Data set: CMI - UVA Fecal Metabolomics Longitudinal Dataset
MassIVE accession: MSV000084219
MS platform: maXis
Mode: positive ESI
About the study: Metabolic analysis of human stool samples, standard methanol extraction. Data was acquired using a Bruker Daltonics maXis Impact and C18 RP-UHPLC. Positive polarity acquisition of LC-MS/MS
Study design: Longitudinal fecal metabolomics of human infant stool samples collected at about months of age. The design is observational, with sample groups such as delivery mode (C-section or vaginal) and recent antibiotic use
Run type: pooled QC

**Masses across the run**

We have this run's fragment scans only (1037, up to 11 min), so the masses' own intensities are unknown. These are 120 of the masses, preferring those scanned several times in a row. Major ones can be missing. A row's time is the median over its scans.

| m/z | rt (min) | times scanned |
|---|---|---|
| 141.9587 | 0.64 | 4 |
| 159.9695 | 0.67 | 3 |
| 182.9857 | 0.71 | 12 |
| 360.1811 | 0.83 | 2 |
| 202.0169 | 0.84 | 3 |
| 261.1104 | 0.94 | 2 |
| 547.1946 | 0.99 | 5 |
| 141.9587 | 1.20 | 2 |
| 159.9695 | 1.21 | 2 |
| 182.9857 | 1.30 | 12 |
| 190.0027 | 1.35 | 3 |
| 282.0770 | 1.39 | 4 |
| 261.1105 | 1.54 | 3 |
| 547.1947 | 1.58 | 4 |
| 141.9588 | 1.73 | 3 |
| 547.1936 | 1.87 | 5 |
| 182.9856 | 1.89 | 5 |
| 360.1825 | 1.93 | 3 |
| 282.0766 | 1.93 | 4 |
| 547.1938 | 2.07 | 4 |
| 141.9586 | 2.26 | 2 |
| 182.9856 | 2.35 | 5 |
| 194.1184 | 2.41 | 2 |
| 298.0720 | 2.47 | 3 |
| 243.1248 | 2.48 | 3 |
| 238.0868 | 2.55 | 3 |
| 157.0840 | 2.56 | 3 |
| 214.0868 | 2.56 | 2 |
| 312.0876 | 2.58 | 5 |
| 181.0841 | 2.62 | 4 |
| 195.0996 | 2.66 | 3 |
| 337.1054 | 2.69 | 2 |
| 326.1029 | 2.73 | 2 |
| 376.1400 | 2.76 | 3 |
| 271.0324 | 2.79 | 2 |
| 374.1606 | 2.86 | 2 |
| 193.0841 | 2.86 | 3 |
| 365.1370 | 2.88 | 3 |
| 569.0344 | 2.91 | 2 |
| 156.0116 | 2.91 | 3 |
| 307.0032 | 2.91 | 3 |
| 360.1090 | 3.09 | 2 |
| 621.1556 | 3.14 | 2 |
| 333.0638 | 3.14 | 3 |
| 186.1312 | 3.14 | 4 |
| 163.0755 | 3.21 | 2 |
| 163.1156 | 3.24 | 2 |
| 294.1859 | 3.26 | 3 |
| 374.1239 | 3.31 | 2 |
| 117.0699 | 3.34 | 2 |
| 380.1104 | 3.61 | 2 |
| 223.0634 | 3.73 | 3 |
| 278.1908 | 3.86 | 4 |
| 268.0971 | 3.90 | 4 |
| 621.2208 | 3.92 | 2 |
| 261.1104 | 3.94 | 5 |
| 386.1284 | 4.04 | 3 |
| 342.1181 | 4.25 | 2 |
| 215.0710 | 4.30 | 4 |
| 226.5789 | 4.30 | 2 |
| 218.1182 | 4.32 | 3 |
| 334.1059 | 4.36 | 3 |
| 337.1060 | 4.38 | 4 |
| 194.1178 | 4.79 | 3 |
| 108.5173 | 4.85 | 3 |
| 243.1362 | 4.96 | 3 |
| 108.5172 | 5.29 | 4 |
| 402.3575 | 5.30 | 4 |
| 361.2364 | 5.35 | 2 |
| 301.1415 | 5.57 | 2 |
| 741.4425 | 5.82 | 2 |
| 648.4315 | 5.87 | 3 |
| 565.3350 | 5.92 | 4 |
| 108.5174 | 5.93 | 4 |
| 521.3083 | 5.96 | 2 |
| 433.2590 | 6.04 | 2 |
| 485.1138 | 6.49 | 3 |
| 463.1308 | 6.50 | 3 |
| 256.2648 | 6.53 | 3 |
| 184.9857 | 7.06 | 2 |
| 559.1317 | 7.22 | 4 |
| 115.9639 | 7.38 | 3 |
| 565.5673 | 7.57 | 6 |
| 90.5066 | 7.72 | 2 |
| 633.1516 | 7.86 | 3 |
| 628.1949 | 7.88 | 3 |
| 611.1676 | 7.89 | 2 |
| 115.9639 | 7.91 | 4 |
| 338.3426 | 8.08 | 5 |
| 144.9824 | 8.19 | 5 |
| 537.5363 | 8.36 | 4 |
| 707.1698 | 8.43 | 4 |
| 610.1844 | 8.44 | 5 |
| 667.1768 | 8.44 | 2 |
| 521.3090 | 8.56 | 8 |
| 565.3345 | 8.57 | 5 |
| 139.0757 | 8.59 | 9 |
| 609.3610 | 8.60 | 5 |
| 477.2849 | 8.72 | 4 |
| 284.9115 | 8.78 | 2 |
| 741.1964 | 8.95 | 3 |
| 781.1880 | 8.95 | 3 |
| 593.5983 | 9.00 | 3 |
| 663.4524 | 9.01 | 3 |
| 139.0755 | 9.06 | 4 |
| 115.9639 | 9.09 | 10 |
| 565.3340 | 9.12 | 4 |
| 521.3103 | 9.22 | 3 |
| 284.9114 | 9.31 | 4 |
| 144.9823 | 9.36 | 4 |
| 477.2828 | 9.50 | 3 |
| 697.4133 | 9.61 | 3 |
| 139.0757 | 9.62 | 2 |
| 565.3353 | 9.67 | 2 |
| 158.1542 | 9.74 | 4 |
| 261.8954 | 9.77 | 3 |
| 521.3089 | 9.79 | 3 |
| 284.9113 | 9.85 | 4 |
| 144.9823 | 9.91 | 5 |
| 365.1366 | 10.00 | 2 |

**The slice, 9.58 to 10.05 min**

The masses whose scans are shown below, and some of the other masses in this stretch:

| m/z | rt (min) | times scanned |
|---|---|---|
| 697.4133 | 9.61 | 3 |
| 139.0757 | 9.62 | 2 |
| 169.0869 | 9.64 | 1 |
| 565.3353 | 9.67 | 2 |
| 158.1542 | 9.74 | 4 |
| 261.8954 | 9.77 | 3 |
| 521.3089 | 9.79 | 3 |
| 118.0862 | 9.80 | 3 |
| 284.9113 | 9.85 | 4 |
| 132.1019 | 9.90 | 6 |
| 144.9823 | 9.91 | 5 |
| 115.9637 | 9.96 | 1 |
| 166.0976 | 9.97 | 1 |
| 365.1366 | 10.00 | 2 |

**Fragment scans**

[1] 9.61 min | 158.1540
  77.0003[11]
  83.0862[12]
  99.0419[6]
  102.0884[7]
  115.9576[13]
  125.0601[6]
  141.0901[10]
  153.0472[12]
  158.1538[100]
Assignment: Best ion formula, uncertain: C9H20NO+.

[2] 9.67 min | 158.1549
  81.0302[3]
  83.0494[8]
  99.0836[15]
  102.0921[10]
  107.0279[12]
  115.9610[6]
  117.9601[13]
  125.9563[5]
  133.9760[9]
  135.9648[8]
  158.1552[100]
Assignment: Best ion formula, uncertain: C9H20NO+. This scan alone may not settle the call.

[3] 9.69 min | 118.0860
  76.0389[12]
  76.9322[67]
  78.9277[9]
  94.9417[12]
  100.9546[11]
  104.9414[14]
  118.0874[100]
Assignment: Best ion formula, uncertain: C5H12NO2+. This scan alone may not settle the call.

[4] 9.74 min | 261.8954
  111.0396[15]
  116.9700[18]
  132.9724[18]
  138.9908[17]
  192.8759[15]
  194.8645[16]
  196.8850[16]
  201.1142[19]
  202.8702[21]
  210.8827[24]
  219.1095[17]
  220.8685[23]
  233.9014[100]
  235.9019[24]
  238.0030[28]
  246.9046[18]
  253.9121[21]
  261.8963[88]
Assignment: Best ion formula, uncertain: C4H2BrNNaO6+. This scan alone may not settle the call. Much of the strong signal is not assigned to this ion.

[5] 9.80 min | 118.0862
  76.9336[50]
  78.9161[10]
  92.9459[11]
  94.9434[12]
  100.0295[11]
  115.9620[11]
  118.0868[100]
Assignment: Best ion formula, uncertain: C5H12NO2+.

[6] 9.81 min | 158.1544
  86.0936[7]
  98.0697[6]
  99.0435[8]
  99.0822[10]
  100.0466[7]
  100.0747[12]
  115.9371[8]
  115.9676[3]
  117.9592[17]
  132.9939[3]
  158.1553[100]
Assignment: Likely formula C9H19NO ([M+H]+, ion C9H20NO+).

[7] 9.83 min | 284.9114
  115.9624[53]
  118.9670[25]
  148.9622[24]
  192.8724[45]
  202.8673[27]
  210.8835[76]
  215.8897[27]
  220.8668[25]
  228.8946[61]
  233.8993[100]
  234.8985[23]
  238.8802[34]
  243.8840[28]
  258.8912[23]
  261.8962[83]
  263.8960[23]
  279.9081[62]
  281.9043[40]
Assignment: Likely inorganic or metal-containing ion. This scan alone may not settle the call.

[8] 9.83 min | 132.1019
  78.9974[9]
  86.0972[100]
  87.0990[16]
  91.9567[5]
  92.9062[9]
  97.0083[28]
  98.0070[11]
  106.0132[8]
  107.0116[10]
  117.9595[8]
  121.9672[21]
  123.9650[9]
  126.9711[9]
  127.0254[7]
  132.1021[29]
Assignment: Likely formula C6H13NO2 ([M+H]+, ion C6H14NO2+). Likely class: Carboxylic acids and derivatives. This scan alone may not settle the call.
Peak assignments: m/z 86.0972 C5H12N+ loss of CH2O2; m/z 132.1021 precursor
Candidates for C6H13NO2 [M+H]+, with the chance of each: Leucine, CC(C)CC(N)C(=O)O: 14%; Isoleucine, CCC(C)C(N)C(=O)O: 3%; none of these: 83%

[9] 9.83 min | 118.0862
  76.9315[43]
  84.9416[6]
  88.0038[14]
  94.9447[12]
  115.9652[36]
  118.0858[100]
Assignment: Best ion formula, uncertain: C5H12NO2+.

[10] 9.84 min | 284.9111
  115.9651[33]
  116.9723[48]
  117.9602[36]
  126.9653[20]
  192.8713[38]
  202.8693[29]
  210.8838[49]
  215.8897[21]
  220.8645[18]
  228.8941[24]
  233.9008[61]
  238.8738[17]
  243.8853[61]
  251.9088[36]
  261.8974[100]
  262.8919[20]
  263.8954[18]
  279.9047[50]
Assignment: Likely inorganic or metal-containing ion. This scan alone may not settle the call.

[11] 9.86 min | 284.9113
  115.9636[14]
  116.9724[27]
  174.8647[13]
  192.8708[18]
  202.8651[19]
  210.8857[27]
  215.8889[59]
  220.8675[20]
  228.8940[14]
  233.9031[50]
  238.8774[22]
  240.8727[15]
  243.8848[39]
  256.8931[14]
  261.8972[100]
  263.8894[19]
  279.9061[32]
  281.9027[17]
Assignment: Likely inorganic or metal-containing ion. This scan alone may not settle the call.

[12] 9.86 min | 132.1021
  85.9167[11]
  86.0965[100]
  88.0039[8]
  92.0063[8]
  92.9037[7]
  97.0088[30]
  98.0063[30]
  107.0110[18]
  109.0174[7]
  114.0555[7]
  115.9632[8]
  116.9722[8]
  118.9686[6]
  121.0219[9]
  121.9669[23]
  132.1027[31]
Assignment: [M+H]+ of C6H13NO2; a weak lead is Leucine, CC(C)CC(N)C(=O)O or something close to it.

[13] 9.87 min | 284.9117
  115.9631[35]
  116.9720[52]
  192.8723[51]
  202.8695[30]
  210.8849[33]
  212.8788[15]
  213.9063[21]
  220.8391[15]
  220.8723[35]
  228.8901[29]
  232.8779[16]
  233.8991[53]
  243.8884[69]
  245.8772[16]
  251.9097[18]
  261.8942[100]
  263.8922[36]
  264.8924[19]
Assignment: Likely inorganic or metal-containing ion. This scan alone may not settle the call.

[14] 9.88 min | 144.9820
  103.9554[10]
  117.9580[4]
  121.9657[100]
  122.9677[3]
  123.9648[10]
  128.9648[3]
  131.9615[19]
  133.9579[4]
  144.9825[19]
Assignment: Likely inorganic or metal-containing ion.

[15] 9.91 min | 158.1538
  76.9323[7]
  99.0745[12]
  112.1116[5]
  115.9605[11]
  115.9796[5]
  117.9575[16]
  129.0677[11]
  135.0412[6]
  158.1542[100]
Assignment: Best ion formula, uncertain: C9H20NO+. This scan alone may not settle the call.

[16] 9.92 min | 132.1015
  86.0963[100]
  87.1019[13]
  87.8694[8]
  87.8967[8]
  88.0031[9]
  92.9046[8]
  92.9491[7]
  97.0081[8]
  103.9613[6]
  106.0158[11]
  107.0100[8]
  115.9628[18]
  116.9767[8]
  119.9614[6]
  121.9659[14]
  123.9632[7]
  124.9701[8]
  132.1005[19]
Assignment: [M+H]+ of C6H13NO2; a weak lead is Leucine, CC(C)CC(N)C(=O)O or something close to it. Likely class: Carboxylic acids and derivatives.
Peak assignments: m/z 86.0963 C5H12N+ loss of CH2O2; m/z 132.1005 precursor

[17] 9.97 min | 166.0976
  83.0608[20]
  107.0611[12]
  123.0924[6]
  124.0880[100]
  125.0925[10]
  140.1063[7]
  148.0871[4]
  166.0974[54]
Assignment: Likely formula C8H11N3O ([M+H]+, ion C8H12N3O+).

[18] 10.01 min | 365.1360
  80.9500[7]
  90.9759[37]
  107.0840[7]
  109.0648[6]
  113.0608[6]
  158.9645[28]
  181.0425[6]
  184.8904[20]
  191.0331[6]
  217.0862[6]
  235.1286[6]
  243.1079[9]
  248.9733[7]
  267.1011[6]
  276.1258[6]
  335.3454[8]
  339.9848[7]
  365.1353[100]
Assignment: Best ion formula, uncertain: C20H22NaO5+. This scan alone may not settle the call.

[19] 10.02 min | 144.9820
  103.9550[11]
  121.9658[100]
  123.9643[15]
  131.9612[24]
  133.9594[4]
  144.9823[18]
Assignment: Likely inorganic or metal-containing ion.

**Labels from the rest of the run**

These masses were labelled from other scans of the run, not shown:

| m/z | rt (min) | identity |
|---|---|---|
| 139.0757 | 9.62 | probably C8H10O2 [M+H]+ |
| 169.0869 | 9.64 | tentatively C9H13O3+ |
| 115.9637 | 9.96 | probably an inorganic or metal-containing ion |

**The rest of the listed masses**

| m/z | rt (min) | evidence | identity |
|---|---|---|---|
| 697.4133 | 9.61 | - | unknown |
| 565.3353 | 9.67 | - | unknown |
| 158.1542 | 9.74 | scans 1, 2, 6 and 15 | probably C9H19NO [M+H]+ |
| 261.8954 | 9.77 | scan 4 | tentatively C4H2BrNNaO6+ (the spectrum may be mixed) |
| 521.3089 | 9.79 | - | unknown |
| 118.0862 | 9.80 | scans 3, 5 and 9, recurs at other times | tentatively C5H12NO2+ (perhaps background, or a peak's tail) |
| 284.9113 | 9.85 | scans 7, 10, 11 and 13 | probably an inorganic or metal-containing ion |
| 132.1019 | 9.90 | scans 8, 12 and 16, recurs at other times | tentatively Leucine or an isomer, C6H13NO2 [M+H]+ (perhaps background, or a peak's tail) |
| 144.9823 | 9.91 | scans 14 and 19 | probably an inorganic or metal-containing ion |
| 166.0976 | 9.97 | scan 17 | probably C8H11N3O [M+H]+ |
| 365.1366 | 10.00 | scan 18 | tentatively C20H22NaO5+ |